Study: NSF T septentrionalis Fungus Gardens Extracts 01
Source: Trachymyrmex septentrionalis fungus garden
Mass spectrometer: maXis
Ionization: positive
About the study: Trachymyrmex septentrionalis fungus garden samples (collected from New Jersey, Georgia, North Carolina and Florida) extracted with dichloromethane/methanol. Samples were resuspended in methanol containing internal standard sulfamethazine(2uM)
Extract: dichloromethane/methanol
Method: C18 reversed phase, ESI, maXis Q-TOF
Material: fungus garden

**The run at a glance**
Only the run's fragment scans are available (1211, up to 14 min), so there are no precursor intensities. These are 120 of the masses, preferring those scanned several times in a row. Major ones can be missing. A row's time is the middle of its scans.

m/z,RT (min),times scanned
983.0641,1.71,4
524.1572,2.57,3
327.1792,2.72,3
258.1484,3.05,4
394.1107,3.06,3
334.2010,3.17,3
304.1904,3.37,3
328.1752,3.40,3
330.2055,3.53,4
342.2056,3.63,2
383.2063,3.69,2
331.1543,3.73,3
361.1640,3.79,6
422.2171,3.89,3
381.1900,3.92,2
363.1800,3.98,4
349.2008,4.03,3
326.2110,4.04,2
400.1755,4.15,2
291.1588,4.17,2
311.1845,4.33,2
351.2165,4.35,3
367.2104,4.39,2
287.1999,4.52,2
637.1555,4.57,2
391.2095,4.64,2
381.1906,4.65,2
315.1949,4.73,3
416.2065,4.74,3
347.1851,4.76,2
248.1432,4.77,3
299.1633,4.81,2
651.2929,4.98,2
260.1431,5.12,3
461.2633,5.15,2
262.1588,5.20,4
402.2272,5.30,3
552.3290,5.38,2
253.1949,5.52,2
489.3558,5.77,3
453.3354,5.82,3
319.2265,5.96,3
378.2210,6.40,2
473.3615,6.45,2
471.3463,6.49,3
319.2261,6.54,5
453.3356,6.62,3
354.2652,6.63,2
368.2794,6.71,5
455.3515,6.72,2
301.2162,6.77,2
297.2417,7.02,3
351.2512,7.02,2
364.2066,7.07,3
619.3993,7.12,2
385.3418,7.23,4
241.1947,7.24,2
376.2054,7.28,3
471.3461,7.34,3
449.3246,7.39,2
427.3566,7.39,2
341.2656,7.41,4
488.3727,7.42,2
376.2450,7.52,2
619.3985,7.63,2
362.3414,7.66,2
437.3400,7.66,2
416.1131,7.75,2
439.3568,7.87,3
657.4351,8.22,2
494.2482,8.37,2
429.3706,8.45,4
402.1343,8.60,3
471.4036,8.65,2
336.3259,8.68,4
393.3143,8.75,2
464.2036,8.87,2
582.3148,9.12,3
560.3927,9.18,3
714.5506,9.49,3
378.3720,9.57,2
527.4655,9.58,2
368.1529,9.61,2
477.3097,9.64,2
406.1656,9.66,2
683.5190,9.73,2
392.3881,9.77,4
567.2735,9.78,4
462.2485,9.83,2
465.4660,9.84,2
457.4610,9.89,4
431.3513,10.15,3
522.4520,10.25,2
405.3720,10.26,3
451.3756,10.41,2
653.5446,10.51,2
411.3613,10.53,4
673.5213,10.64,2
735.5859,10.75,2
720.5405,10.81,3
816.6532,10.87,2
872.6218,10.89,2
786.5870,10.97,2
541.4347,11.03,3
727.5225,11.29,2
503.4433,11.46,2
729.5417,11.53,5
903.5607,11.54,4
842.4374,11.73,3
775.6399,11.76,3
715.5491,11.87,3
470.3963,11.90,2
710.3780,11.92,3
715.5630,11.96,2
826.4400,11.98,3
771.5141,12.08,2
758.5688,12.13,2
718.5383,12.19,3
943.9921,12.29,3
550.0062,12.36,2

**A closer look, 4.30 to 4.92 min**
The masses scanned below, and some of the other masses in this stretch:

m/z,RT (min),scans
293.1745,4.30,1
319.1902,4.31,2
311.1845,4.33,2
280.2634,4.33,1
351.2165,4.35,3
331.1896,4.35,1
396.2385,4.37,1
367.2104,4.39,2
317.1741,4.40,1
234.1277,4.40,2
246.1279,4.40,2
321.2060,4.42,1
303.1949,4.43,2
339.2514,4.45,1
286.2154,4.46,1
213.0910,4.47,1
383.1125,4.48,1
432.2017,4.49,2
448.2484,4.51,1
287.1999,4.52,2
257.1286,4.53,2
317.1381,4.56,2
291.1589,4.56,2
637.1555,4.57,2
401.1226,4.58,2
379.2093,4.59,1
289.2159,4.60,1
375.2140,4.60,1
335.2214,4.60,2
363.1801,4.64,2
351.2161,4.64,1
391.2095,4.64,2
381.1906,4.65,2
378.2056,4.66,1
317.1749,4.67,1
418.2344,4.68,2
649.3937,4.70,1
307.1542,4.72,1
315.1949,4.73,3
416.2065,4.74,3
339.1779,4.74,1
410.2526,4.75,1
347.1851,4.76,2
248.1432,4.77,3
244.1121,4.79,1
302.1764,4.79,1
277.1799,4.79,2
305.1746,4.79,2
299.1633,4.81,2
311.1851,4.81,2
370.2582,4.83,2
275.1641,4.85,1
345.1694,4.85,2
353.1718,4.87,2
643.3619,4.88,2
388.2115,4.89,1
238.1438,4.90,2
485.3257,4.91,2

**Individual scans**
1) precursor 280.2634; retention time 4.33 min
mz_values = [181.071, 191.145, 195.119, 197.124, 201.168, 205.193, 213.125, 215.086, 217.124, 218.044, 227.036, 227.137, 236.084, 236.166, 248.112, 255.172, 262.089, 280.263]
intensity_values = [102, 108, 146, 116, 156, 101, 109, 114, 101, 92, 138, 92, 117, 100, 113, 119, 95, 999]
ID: Ion formula probably C18H34NO+. Some main peaks are unassigned, so the spectrum may be mixed.

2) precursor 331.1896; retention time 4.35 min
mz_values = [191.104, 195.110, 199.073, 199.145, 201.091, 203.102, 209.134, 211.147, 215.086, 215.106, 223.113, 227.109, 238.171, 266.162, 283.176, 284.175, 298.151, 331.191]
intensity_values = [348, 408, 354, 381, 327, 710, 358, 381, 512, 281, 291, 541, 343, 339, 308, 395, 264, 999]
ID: Likely formula C20H26O4 ([M+H]+, ion C20H27O4+). Some main peaks are unassigned, so the spectrum may be mixed.

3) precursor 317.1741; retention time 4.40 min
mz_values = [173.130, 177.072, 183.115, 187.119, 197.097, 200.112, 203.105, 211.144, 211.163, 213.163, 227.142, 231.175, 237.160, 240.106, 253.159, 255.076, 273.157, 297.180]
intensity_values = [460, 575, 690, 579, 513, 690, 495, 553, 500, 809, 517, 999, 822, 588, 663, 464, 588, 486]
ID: Ion formula probably C19H25O4+. Some main peaks are unassigned, so the spectrum may be mixed.

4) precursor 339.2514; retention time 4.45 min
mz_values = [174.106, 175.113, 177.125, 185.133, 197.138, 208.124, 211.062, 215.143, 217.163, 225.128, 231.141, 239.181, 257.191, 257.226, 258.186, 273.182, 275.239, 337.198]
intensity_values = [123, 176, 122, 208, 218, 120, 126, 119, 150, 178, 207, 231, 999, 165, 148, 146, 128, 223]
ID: Ion formula probably C20H35O4+. This scan alone may not settle the call.

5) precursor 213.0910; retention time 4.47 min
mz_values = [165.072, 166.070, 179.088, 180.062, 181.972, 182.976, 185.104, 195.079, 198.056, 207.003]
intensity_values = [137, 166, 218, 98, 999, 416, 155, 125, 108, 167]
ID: Ion formula probably C14H13O2+. May be an in-source fragment. Some main peaks are unassigned, so the spectrum may be mixed.

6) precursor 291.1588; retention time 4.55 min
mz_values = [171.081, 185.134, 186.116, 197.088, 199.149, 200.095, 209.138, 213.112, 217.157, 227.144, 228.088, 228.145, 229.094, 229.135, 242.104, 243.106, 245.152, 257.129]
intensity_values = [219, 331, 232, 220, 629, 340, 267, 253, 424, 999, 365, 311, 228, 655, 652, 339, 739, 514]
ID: Ion formula C17H23O4+; adduct and structure open. Some main peaks are unassigned, so the spectrum may be mixed.

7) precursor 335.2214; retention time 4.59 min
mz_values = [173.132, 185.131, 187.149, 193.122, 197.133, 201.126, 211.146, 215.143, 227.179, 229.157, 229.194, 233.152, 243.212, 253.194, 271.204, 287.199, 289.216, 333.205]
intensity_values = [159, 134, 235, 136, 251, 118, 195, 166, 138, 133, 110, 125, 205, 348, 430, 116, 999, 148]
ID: Likely formula C20H30O4 ([M+H]+, ion C20H31O4+). (p = 0.96).
Fragment ions: m/z 173.132 C13H17+; m/z 187.149 C14H19+; m/z 193.122 C12H17O2+; m/z 215.143 C15H19O+; m/z 227.179 C17H23+; m/z 229.194 C17H25+; m/z 243.212 C18H27+; m/z 253.194 C19H25+; m/z 271.204 C19H27O+; m/z 287.199 C19H27O2+; m/z 289.216 C19H29O2+

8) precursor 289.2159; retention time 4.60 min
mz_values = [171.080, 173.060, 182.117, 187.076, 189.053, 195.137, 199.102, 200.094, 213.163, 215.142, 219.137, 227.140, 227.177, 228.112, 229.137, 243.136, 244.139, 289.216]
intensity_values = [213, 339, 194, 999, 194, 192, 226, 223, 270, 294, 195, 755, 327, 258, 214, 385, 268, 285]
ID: Ion formula probably C19H29O2+. Some main peaks are unassigned, so the spectrum may be mixed.

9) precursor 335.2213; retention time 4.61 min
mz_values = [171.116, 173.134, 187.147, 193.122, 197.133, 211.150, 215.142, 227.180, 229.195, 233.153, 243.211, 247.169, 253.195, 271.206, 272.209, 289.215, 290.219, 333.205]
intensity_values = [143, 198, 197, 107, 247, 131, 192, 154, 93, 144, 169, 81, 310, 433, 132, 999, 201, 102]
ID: Likely formula C20H30O4 ([M+H]+, ion C20H31O4+). (p = 0.96).
Fragment ions: m/z 187.147 C14H19+; m/z 193.122 C12H17O2+; m/z 215.142 C15H19O+; m/z 227.180 C17H23+; m/z 229.195 C17H25+; m/z 233.153 C15H21O2+; m/z 243.211 C18H27+; m/z 247.169 C16H23O2+; m/z 253.195 C19H25+; m/z 271.206 C19H27O+; m/z 289.215 C19H29O2+

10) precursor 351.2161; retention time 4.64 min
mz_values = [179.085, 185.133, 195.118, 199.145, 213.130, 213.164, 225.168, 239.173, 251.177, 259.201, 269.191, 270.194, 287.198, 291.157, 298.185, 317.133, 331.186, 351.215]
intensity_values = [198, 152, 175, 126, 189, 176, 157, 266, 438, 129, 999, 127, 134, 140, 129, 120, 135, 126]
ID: Ion formula C20H31O5+; adduct and structure open.

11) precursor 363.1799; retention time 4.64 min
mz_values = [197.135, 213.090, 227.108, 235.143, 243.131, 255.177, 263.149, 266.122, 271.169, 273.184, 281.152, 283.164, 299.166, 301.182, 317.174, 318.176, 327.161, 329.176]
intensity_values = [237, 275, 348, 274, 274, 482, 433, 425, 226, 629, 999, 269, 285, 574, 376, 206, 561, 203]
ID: Likely formula C20H26O6 ([M+H]+, ion C20H27O6+).

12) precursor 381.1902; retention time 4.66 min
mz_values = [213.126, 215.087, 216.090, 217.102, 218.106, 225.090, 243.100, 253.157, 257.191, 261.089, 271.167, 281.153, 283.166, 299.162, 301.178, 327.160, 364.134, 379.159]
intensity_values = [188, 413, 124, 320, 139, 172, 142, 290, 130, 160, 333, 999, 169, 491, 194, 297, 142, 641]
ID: Likely formula C20H28O7 ([M+H]+, ion C20H29O7+).

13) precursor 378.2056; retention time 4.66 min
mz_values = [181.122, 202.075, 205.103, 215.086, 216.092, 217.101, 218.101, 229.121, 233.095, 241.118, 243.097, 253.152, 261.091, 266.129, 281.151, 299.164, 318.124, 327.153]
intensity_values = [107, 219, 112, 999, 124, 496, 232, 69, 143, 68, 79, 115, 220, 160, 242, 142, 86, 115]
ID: Ion formula probably C24H28NO3+. (p = 0.59).
Fragment ions: m/z 181.122 C11H17O2+; m/z 215.086 C17H11+; m/z 217.101 C17H13+; m/z 233.095 C17H13O+; m/z 261.091 C18H13O2+; m/z 266.129 C18H18O2+•; m/z 299.164 C19H23O3+

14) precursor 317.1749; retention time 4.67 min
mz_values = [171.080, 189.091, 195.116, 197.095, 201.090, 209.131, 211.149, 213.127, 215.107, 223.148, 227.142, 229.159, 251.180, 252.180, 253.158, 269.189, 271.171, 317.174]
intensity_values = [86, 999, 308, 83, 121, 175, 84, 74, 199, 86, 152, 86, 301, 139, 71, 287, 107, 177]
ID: Ion formula C19H25O4+; adduct and structure open. (p = 0.98).
Fragment ions: m/z 171.080 C12H11O+; m/z 189.091 C12H13O2+; m/z 195.116 C15H15+; m/z 201.090 C13H13O2+; m/z 209.131 C16H17+; m/z 211.149 C16H19+; m/z 213.127 C15H17O+; m/z 215.107 C14H15O2+; m/z 223.148 C17H19+; m/z 227.142 C16H19O+; m/z 229.159 C16H21O+; m/z 253.158 C18H21O+; m/z 317.174 C19H25O4+ precursor

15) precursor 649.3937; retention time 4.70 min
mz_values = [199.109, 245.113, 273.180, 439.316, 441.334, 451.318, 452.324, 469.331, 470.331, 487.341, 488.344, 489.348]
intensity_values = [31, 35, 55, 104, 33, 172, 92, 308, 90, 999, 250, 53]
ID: Ion formula probably C34H58NaO10+. This scan alone may not settle the call. (p = 0.76).
Fragment ions: m/z 439.316 C27H44NaO3+; m/z 451.318 C28H44NaO3+

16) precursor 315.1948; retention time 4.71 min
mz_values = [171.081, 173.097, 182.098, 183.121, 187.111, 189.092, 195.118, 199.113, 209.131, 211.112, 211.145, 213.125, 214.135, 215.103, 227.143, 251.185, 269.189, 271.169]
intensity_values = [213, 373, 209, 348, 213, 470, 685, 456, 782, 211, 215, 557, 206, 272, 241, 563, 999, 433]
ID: Likely formula C20H26O3 ([M+H]+, ion C20H27O3+).

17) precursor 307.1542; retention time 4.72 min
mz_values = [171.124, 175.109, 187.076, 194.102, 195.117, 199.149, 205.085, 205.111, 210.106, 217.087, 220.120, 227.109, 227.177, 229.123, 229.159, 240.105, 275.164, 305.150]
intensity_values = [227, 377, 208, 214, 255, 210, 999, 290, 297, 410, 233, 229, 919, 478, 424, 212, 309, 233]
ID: Ion formula probably C17H23O5+. Some main peaks are unassigned, so the spectrum may be mixed.

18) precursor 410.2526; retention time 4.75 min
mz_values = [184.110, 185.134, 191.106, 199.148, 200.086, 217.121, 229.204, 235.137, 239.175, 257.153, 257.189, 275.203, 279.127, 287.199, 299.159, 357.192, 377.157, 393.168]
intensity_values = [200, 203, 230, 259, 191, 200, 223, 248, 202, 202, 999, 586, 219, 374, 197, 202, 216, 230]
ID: Ion formula probably C22H36NO6+.

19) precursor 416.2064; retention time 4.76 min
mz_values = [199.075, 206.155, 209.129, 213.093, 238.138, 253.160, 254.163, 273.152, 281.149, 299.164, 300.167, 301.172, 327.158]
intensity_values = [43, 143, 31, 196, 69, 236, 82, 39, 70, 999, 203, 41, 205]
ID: Ion formula probably C23H30NO6+. (p = 0.69).
Fragment ions: m/z 199.075 C13H11O2+; m/z 299.164 C19H23O3+; m/z 327.158 C20H23O4+

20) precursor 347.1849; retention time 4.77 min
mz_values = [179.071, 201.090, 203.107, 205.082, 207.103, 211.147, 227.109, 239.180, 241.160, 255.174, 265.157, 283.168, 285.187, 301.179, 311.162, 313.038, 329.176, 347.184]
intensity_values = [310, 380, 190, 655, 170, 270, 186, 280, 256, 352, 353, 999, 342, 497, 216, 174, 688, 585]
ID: Ion formula C20H27O5+; adduct and structure open.

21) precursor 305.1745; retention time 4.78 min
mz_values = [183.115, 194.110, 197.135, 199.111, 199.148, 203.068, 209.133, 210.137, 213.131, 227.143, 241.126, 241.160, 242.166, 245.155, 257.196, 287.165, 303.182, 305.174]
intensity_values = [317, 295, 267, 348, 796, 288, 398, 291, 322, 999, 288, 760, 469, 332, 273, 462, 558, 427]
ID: Ion formula C18H25O4+; adduct and structure open.

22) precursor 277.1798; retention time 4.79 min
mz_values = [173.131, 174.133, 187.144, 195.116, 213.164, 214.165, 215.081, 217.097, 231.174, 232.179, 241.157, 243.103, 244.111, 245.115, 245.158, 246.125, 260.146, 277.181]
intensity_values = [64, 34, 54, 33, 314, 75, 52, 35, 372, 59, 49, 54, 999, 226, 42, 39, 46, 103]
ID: Ion formula probably C17H25O3+. Some main peaks are unassigned, so the spectrum may be mixed.

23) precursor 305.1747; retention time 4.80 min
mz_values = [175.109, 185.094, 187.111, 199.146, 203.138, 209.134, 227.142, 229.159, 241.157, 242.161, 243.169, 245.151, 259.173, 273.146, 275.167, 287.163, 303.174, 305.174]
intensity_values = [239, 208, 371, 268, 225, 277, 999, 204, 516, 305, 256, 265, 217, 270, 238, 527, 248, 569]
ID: Ion formula probably C18H25O4+.

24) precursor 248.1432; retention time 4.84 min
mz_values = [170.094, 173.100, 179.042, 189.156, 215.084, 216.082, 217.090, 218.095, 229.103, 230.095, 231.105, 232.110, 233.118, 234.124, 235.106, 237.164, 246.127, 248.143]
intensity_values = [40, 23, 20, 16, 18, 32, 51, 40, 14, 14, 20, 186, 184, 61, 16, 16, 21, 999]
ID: Ion formula probably C18H18N+. This scan alone may not settle the call.

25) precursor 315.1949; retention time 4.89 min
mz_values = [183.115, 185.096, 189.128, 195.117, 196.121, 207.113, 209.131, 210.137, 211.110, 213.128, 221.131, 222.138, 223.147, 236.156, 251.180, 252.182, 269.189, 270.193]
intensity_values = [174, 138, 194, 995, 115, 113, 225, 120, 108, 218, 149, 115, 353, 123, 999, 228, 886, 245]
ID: Likely formula C20H26O3 ([M+H]+, ion C20H27O3+). (p = 0.81).
Fragment ions: m/z 185.096 C13H13O+; m/z 189.128 C13H17O+; m/z 195.117 C15H15+; m/z 213.128 C15H17O+; m/z 236.156 C18H20+•; m/z 251.180 C19H23+; m/z 269.189 C19H25O+

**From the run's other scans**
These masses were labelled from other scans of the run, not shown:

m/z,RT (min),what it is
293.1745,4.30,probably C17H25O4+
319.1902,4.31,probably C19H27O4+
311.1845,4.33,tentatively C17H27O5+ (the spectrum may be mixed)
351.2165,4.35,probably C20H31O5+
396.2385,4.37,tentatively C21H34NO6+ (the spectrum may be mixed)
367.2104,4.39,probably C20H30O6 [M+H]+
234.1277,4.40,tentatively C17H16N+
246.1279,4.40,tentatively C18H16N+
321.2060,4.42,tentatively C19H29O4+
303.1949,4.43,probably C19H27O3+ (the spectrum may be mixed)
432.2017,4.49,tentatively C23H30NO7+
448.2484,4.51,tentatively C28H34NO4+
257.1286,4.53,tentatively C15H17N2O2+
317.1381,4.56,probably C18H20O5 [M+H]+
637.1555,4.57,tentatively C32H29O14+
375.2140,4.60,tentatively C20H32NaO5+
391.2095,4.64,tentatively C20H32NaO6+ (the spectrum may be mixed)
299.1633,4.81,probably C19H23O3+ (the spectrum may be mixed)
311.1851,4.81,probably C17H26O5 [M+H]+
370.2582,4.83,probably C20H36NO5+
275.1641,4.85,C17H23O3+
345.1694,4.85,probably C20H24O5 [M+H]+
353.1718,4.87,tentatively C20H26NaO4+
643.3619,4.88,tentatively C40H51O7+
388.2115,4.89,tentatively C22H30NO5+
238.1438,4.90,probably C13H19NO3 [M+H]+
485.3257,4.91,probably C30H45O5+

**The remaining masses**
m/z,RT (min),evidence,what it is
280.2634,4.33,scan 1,tentatively C18H34NO+ (the spectrum may be mixed)
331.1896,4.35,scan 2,probably C20H26O4 [M+H]+ (the spectrum may be mixed)
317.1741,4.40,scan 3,tentatively C19H25O4+ (the spectrum may be mixed)
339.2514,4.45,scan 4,tentatively C20H35O4+
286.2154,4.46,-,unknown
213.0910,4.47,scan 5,tentatively C14H13O2+ (the spectrum may be mixed)
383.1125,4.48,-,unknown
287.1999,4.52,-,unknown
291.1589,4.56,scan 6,probably C17H23O4+ (the spectrum may be mixed)
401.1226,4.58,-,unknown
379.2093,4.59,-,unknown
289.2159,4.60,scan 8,tentatively C19H29O2+ (the spectrum may be mixed)
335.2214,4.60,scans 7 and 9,probably C20H30O4 [M+H]+
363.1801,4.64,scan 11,probably C20H26O6 [M+H]+
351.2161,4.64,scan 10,probably C20H31O5+
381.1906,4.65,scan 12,probably C20H28O7 [M+H]+
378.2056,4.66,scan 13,tentatively C24H28NO3+
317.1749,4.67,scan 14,C19H25O4+
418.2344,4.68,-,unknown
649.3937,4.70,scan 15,tentatively C34H58NaO10+
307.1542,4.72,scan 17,tentatively C17H23O5+ (the spectrum may be mixed)
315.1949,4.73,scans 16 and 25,probably C20H26O3 [M+H]+
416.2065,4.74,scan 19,tentatively C23H30NO6+
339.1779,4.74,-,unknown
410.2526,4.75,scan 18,tentatively C22H36NO6+
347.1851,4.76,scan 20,probably C20H27O5+
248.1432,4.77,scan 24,tentatively C18H18N+
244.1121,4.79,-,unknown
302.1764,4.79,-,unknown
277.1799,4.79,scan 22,tentatively C17H25O3+ (the spectrum may be mixed)
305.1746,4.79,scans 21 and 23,probably C18H25O4+